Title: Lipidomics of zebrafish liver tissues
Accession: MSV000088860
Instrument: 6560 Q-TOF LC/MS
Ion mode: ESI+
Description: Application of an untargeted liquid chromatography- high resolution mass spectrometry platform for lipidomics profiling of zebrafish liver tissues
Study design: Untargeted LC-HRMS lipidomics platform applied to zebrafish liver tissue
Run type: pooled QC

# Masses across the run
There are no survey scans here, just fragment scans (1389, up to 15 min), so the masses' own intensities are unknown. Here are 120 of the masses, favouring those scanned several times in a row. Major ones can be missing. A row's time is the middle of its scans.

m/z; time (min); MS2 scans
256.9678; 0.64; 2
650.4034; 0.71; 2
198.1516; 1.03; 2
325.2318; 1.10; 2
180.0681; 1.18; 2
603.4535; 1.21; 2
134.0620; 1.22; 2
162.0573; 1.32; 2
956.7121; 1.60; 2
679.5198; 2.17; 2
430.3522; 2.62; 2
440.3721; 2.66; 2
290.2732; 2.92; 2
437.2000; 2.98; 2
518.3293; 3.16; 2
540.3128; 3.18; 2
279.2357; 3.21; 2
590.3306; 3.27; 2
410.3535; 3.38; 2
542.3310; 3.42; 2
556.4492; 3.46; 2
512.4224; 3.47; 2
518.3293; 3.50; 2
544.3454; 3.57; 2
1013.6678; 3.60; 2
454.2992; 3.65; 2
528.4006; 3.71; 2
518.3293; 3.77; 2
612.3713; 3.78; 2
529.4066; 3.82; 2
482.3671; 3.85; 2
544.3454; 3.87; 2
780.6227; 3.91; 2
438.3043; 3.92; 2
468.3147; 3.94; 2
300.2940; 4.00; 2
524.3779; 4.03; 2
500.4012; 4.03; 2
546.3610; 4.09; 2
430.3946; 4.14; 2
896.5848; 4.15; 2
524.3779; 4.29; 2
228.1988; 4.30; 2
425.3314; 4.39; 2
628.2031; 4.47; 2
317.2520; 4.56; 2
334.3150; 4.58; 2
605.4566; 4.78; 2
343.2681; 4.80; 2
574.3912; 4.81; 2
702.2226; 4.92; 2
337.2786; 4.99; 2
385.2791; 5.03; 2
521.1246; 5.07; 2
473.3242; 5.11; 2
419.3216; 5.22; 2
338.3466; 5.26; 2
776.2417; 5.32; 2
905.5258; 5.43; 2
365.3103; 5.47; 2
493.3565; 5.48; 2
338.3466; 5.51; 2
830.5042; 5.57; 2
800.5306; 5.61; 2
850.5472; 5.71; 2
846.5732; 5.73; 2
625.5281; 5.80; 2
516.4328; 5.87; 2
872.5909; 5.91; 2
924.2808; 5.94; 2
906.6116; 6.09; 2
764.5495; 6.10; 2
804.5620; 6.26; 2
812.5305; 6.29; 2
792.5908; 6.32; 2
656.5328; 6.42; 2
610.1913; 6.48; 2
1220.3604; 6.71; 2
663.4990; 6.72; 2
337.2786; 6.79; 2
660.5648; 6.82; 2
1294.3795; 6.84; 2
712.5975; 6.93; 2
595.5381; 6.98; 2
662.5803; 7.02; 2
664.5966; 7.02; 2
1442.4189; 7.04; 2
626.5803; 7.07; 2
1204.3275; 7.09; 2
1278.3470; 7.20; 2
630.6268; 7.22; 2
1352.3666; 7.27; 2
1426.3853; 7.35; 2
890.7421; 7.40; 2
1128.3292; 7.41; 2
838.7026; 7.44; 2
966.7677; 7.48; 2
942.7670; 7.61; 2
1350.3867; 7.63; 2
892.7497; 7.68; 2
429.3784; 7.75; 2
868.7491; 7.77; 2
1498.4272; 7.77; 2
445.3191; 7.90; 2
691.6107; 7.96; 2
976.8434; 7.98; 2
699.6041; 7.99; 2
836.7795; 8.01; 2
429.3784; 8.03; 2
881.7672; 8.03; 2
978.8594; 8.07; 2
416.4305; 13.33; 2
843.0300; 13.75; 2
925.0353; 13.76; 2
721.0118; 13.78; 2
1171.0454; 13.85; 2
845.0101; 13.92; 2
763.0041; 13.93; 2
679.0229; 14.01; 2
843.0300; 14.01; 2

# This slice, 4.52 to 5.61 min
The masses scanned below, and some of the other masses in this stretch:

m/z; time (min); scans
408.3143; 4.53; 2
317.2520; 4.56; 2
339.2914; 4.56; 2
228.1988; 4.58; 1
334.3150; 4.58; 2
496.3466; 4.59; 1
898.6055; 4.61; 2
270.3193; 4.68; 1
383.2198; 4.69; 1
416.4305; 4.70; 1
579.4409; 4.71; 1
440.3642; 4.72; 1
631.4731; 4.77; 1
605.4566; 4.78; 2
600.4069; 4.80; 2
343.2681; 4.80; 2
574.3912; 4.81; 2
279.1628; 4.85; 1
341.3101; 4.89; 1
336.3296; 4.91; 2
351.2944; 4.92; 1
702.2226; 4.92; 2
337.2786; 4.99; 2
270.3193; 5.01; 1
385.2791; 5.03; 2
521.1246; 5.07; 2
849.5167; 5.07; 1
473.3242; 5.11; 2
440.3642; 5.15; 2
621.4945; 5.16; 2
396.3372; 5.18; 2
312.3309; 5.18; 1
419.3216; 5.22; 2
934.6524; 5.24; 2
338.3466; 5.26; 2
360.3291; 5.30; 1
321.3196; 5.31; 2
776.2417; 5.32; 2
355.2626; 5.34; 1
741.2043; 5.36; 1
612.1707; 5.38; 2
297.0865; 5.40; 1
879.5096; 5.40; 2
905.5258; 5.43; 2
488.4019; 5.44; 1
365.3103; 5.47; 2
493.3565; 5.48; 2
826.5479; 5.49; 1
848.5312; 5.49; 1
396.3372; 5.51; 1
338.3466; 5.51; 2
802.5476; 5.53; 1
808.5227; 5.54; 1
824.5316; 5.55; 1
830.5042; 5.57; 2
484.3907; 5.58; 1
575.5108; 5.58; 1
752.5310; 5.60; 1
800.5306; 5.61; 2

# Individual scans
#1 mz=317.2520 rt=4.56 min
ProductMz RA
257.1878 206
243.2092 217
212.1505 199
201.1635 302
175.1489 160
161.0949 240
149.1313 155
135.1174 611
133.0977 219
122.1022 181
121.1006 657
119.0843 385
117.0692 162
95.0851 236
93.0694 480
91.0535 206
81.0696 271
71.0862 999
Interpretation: Tentative composition C21H33O2+.
Assigned peaks:
- 243.2092: C18H27+ (loss of C3H6O2)
- 201.1635: C15H21+
- 175.1489: C13H19+
- 161.0949: C11H13O+
- 149.1313: C11H17+
- 135.1174: C10H15+
- 121.1006: C9H13+
- 119.0843: C9H11+
- 117.0692: C9H9+
- 95.0851: C7H11+
- 93.0694: C7H9+
- 91.0535: C7H7+
- 81.0696: C6H9+
- 71.0862: C5H11+

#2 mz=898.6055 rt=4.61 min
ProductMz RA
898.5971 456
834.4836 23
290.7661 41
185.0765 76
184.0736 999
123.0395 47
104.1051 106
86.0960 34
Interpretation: Likely the lipid PC 44:10;O (C52H84NO9P, [M+H]+).
Assigned peaks:
- 898.5971: C52H85NO9P+ (precursor)
- 184.0736: C5H15NO4P+

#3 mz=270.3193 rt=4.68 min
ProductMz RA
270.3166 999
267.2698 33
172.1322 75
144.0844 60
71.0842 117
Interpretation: Tentative composition C18H40N+. A better scan would help confirm this.

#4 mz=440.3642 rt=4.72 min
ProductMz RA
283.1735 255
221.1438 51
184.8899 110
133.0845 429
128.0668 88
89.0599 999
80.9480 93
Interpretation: C22H50NO7+; most likely C22H46O7 as [M+NH4]+. No structure assigned. A better scan would help confirm this.
Assigned peaks:
- 283.1735: C12H27O7+
- 89.0599: C4H9O2+
Candidates for C22H46O7 [M+NH4]+, with the chance of each:
- CCCCCCCCCCOCCOCCOCCOCCOCCOCCO (0.39)
- not listed (0.61)

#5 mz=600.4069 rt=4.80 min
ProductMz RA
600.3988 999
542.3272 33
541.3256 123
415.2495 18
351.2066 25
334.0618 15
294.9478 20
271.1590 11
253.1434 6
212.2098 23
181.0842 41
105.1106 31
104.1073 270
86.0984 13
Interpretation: C30H60NNaO7P+; most likely C30H60NO7P as [M+Na]+. No structure assigned. Class: Glycerophospholipids.
Assigned peaks:
- 600.3988: C30H60NNaO7P+ (precursor)
- 541.3256: C27H51NaO7P+ (loss of C3H9N)
- 351.2066: C18H33NaO3P+
- 181.0842: C8H14NaO3+
- 104.1073: C5H14NO+

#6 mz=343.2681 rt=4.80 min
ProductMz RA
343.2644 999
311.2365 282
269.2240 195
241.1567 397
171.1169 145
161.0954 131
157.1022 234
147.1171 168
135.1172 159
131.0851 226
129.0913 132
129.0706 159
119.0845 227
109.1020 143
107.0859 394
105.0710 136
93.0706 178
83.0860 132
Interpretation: Tentative composition C23H35O2+. A better scan would help confirm this.
Assigned peaks:
- 343.2644: C23H35O2+ (precursor)
- 311.2365: C22H31O+ (loss of CH4O)
- 171.1169: C13H15+
- 161.0954: C11H13O+
- 147.1171: C11H15+
- 135.1172: C10H15+
- 131.0851: C10H11+
- 129.0913: C7H13O2+
- 129.0706: C10H9+
- 119.0845: C9H11+
- 109.1020: C8H13+
- 107.0859: C8H11+
- 93.0706: C7H9+
- 83.0860: C6H11+

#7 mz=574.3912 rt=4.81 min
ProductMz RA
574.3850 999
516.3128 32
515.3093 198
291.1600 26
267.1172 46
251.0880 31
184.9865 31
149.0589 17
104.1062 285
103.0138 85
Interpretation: Tentatively the lipid LPC 20:0 (C28H58NO7P, [M+Na]+).
Assigned peaks:
- 574.3850: C28H58NNaO7P+ (precursor)
- 515.3093: C25H49NaO7P+ (loss of C3H9N)
- 291.1600: C17H23O4+
- 149.0589: C9H9O2+
- 104.1062: C5H14NO+

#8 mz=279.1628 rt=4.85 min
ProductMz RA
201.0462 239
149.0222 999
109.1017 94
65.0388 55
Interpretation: C16H23O4+; most likely C16H22O4 as [M+H]+. No structure assigned. Class: Benzene and substituted derivatives.
Assigned peaks:
- 149.0222: C8H5O3+
- 109.1017: C8H13+
- 65.0388: C5H5+
Candidates for C16H22O4 [M+H]+, with the chance of each:
- Dibutyl phthalate, CCCCOC(=O)c1ccccc1C(=O)OCCCC (0.28)
- Octyl hydrogen phthalate, CCCCCCCCOC(=O)c1ccccc1C(=O)O (0.07)
- Diisobutyl phthalate, CC(C)COC(=O)c1ccccc1C(=O)OCC(C)C (0.06)
- MEHP, CCCCC(CC)COC(=O)c1ccccc1C(=O)O (0.04)
- not listed (0.55)

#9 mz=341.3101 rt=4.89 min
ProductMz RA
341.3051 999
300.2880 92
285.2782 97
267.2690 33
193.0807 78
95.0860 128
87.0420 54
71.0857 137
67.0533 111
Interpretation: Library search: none. No confident formula. By mass alone: 95.0860 C7H11+, 71.0857 C5H11+.

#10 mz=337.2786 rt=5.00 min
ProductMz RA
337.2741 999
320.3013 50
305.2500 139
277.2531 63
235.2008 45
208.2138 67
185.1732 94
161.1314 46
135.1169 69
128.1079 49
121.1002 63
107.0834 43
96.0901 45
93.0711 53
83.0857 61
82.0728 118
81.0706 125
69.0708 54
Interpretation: Tentative composition C21H37O3+. A better scan would help confirm this.

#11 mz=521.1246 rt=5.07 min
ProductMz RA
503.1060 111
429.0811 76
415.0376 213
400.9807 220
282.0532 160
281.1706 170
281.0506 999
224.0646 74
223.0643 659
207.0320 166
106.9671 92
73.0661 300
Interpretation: Likely siloxane background ion.

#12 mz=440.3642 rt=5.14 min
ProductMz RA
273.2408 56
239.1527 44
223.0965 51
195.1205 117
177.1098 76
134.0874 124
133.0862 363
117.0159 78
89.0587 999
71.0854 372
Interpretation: Tentatively CCCCCCCCCCOCCOCCOCCOCCOCCOCCO or a related isomer (C22H46O7, [M+NH4]+). Class: Organooxygen compounds.
Assigned peaks:
- 133.0862: C6H13O3+
- 89.0587: C4H9O2+
- 71.0854: C5H11+

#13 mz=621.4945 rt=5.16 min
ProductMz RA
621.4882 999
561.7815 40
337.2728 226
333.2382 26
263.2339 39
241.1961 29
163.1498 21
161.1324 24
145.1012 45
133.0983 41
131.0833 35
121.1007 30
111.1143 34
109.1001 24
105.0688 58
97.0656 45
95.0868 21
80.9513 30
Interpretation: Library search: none. No confident formula. By mass alone: 161.1324 C12H17+, 145.1012 C11H13+, 121.1007 C9H13+, 97.0656 C6H9O+.

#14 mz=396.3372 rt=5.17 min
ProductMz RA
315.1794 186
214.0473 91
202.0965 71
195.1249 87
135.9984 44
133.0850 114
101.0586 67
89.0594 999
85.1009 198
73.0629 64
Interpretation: C20H46NO6+; most likely C20H42O6 as [M+NH4]+. No structure assigned. Class: Organooxygen compounds.
Assigned peaks:
- 133.0850: C6H13O3+
- 101.0586: C5H9O2+
- 89.0594: C4H9O2+
- 85.1009: C6H13+
Candidates for C20H42O6 [M+NH4]+, with the chance of each:
- 2-[2-[2-[2-(2-decoxyethoxy)ethoxy]ethoxy]ethoxy]ethanol, CCCCCCCCCCOCCOCCOCCOCCOCCO (0.14)
- CCCCCCCCC(C)OCCOCCOCCOCCOCCO (0.13)
- CCCCCCC(C)CCOCCOCCOCCOCCOCCO (0.04)
- CCCCCCCC(CC)OCCOCCOCCOCCOCCO (0.03)
- not listed (0.66)

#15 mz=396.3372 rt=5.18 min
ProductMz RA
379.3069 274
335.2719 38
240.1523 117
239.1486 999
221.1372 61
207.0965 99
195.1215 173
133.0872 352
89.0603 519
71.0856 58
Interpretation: Tentatively 2-[2-[2-[2-(2-decoxyethoxy)ethoxy]ethoxy]ethoxy]ethanol, CCCCCCCCCCOCCOCCOCCOCCOCCO or a related isomer (C20H42O6, [M+NH4]+). Class: Organooxygen compounds.
Assigned peaks:
- 379.3069: C20H43O6+ (loss of NH3)
- 239.1486: C10H23O6+
- 195.1215: C8H19O5+
- 89.0603: C4H9O2+
- 71.0856: C5H11+
Candidates for C20H42O6 [M+NH4]+, with the chance of each:
- 2-[2-[2-[2-(2-decoxyethoxy)ethoxy]ethoxy]ethoxy]ethanol, CCCCCCCCCCOCCOCCOCCOCCOCCO (0.34)
- CCCCC(C)CCCCOCCOCCOCCOCCOCCO (0.06)
- CCCCCC(CCC)COCCOCCOCCOCCOCCO (0.04)
- not listed (0.56)

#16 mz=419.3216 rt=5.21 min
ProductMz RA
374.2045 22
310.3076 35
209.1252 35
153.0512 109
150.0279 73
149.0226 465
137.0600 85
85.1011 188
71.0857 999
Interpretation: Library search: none. Formula candidates: C23H47O4S+, score 0.28; C26H43O4+, score 0.22. By mass alone: 85.1011 C6H13+, 71.0857 C5H11+.

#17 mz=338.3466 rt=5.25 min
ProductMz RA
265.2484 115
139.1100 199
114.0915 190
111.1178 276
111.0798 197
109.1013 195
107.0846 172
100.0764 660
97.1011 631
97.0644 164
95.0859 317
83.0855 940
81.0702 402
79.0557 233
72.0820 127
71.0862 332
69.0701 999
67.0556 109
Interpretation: Tentative composition C22H44NO+.
Assigned peaks:
- 114.0915: C6H12NO+
- 111.0798: C7H11O+
- 109.1013: C8H13+
- 107.0846: C8H11+
- 100.0764: C5H10NO+
- 97.1011: C7H13+
- 97.0644: C6H9O+
- 95.0859: C7H11+
- 83.0855: C6H11+
- 81.0702: C6H9+
- 71.0862: C5H11+
- 69.0701: C5H9+

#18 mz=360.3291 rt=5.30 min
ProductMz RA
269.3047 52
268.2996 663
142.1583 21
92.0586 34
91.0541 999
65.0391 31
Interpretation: Tentatively the lipid FA 22:1 amide (C22H43NO, [M+Na]+). Another ion of the same compound would help confirm this.
Assigned peaks:
- 268.2996: C18H38N+ (loss of C4H5NaO)
- 91.0541: C7H7+

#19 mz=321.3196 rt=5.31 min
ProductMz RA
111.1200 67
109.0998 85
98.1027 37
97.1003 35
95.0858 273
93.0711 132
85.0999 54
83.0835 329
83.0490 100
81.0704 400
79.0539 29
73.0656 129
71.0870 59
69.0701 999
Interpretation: Tentative composition C22H41O+.
Assigned peaks:
- 95.0858: C7H11+
- 83.0490: C5H7O+
- 81.0704: C6H9+
- 73.0656: C4H9O+
- 69.0701: C5H9+

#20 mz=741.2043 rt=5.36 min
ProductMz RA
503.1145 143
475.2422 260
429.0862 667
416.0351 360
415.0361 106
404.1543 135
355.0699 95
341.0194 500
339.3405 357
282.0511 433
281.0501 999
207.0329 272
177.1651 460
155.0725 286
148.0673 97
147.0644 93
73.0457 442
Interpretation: Likely siloxane background ion. A better scan would help confirm this.

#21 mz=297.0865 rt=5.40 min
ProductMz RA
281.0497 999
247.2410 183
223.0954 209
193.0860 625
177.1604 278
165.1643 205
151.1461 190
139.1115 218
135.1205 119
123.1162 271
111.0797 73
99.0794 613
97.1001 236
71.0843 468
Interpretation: Likely siloxane background ion. A better scan would help confirm this.

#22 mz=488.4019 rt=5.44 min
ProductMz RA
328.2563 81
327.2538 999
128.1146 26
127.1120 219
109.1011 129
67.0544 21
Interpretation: Tentative composition C27H54NO6+.
Assigned peaks:
- 327.2538: C19H35O4+
- 127.1120: C8H15O+
- 109.1011: C8H13+

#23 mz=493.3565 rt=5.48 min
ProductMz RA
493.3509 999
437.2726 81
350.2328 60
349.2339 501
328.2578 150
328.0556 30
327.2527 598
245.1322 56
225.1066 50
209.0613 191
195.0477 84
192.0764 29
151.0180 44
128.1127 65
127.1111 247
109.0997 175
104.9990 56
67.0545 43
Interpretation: Tentative composition C27H50NaO6+.
Assigned peaks:
- 493.3509: C27H50NaO6+ (precursor)
- 349.2339: C19H34NaO4+
- 327.2527: C19H35O4+
- 127.1111: C8H15O+
- 67.0545: C5H7+

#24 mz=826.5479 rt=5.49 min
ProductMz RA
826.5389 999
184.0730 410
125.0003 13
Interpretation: Lipid PC 40:10 (C48H76NO8P, [M+H]+); chains and positions are not fixed.
Assigned peaks:
- 826.5389: C48H77NO8P+ (precursor)
- 184.0730: C5H15NO4P+

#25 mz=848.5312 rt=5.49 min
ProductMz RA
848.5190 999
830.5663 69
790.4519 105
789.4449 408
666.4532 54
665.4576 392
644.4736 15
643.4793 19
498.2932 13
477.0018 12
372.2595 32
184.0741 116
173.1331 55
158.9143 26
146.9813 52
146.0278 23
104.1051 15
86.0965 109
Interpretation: Comes out with scan 24, and the two masses fit one molecule, C48H76NO8P, as [M+H]+ there and [M+Na]+ here. Likely the lipid PC 40:10 (C48H76NO8P, [M+Na]+).
Assigned peaks:
- 848.5190: C48H76NNaO8P+ (precursor)
- 790.4519: C45H68NaO8P+•
- 789.4449: C45H67NaO8P+ (loss of C3H9N)
- 643.4793: C38H69NaO4P+
- 173.1331: C13H17+
- 146.9813: C2H5NaO4P+
- 86.0965: C5H12N+

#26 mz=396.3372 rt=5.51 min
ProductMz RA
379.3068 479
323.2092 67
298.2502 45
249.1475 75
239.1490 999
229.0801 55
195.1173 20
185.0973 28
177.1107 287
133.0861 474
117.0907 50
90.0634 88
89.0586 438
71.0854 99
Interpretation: Tentatively 2-[2-[2-[2-(2-decoxyethoxy)ethoxy]ethoxy]ethoxy]ethanol, CCCCCCCCCCOCCOCCOCCOCCOCCO or a related isomer (C20H42O6, [M+NH4]+). Class: Organooxygen compounds.
Assigned peaks:
- 379.3068: C20H43O6+ (loss of NH3)
- 239.1490: C10H23O6+
- 133.0861: C6H13O3+
- 117.0907: C6H13O2+
- 89.0586: C4H9O2+
- 71.0854: C5H11+
Candidates for C20H42O6 [M+NH4]+, with the chance of each:
- 2-[2-[2-[2-(2-decoxyethoxy)ethoxy]ethoxy]ethoxy]ethanol, CCCCCCCCCCOCCOCCOCCOCCOCCO (0.34)
- CCCCC(C)CCCCOCCOCCOCCOCCOCCO (0.06)
- CCCCCC(CCC)COCCOCCOCCOCCOCCO (0.04)
- not listed (0.56)

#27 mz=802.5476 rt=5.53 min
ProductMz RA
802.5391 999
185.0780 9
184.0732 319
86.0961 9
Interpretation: Tentative composition C46H77NO8P+.
Assigned peaks:
- 802.5391: C46H77NO8P+ (precursor)
- 184.0732: C5H15NO4P+

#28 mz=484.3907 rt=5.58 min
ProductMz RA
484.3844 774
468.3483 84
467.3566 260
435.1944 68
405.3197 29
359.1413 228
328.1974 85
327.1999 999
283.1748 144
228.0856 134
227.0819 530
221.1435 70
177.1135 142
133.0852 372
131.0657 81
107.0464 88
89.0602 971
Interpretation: Tentatively CCCCCCCCCCOCCOCCOCCOCCOCCOCCOCCO or a related isomer (C24H50O8, [M+NH4]+). Class: Organooxygen compounds.
Assigned peaks:
- 484.3844: C24H54NO8+ (precursor)
- 467.3566: C24H51O8+ (loss of NH3)
- 328.1974: C13H30NO8+
- 327.1999: C14H31O8+
- 283.1748: C12H27O7+
- 177.1135: C11H15NO+•
- 133.0852: C6H13O3+
- 89.0602: C4H9O2+
Candidates for C24H50O8 [M+NH4]+, with the chance of each:
- CCCCCCCCCCOCCOCCOCCOCCOCCOCCOCCO (0.28)
- CCCCCC(CCC)COCCOCCOCCOCCOCCOCCOCCO (0.06)
- CC(C)CCCCCCCOCCOCCOCCOCCOCCOCCOCCO (0.03)
- not listed (0.63)

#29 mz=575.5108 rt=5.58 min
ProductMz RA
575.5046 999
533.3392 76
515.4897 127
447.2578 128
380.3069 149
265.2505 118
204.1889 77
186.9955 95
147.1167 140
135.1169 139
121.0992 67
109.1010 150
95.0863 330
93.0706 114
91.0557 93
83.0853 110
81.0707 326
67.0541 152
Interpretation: Tentative composition C37H67O4+. A better scan would help confirm this.
Assigned peaks:
- 575.5046: C37H67O4+ (precursor)
- 147.1167: C11H15+
- 135.1169: C10H15+
- 109.1010: C8H13+
- 95.0863: C7H11+
- 93.0706: C7H9+
- 83.0853: C6H11+
- 81.0707: C6H9+
- 67.0541: C5H7+

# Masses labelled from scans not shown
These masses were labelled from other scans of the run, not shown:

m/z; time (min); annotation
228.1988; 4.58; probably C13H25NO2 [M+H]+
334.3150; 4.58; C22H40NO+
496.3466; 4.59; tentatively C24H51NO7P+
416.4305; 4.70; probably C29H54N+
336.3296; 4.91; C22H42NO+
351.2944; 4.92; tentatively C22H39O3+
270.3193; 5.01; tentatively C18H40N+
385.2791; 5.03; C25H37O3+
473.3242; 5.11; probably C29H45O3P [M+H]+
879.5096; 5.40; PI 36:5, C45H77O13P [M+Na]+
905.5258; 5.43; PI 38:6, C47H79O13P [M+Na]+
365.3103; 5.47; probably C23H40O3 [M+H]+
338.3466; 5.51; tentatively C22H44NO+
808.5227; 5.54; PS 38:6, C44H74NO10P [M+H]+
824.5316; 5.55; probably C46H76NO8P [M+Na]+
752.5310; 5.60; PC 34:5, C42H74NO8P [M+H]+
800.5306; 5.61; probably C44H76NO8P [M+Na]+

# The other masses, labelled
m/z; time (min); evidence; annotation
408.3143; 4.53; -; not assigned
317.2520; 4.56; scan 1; tentatively C21H33O2+
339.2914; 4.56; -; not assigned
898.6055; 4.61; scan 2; likely PC 44:10;O, C52H84NO9P [M+H]+
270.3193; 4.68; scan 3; tentatively C18H40N+
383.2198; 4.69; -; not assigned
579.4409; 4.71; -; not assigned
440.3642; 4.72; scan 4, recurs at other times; probably C22H46O7 [M+NH4]+ (perhaps background, or a peak's tail)
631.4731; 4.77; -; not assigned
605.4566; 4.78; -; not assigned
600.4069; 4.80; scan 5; probably C30H60NO7P [M+Na]+
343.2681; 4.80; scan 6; tentatively C23H35O2+
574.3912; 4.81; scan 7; tentatively LPC 20:0, C28H58NO7P [M+Na]+
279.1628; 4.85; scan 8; probably C16H22O4 [M+H]+
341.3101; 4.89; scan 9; not assigned
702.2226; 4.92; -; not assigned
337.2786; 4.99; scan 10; tentatively C21H37O3+
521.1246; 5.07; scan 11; probably a siloxane background ion
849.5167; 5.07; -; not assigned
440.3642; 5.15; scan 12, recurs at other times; tentatively CCCCCCCCCCOCCOCCOCCOCCOCCOCCO or an isomer, C22H46O7 [M+NH4]+, usually a lab contaminant (perhaps background, or a peak's tail)
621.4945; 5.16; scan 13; not assigned
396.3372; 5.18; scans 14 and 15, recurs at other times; tentatively 2-[2-[2-[2-(2-decoxyethoxy)ethoxy]ethoxy]ethoxy]ethanol or an isomer, C20H42O6 [M+NH4]+, usually a lab contaminant (perhaps background, or a peak's tail)
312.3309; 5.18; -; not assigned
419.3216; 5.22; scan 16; not assigned
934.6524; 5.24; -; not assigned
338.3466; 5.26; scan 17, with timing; probably [M+H]+ of the molecule that gives 360.3291 (tentatively FA 22:1 amide), usually a lab contaminant
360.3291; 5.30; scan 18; tentatively FA 22:1 amide, C22H43NO [M+Na]+, usually a lab contaminant
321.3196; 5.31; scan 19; tentatively C22H41O+
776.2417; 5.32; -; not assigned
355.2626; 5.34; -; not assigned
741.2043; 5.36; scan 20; probably a siloxane background ion
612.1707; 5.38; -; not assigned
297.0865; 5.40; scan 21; probably a siloxane background ion
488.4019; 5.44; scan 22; tentatively C27H54NO6+
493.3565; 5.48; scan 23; tentatively C27H50NaO6+
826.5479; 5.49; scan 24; PC 40:10, C48H76NO8P [M+H]+
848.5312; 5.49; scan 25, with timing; probably [M+Na]+ of the molecule that gives 826.5479 (PC 40:10)
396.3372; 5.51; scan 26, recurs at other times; tentatively 2-[2-[2-[2-(2-decoxyethoxy)ethoxy]ethoxy]ethoxy]ethanol or an isomer, C20H42O6 [M+NH4]+, usually a lab contaminant (perhaps background, or a peak's tail)
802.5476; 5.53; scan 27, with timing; probably [M+H]+ of the molecule that gives 824.5316 (C46H76NO8P)
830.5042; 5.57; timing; probably [M+Na]+ of the molecule that gives 808.5227 (PS 38:6)
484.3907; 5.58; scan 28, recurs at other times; tentatively CCCCCCCCCCOCCOCCOCCOCCOCCOCCOCCO or an isomer, C24H50O8 [M+NH4]+, usually a lab contaminant (perhaps background, or a peak's tail)
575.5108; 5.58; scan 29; tentatively C37H67O4+

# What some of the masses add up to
- At 5.30 min, 2 masses probably come from one molecule, tentatively FA 22:1 amide (C22H43NO), usually a lab contaminant: 360.3291 [M+Na]+ and 338.3466 [M+H]+.
- At 5.49 min, 2 masses probably come from one molecule, PC 40:10 (C48H76NO8P): 826.5479 [M+H]+ and 848.5312 [M+Na]+.
- At 5.54 min, 2 masses probably come from one molecule, PS 38:6 (C44H74NO10P): 808.5227 [M+H]+ and 830.5042 [M+Na]+.
- At 5.55 min, 2 masses probably come from one molecule, C46H76NO8P: 824.5316 [M+Na]+ and 802.5476 [M+H]+.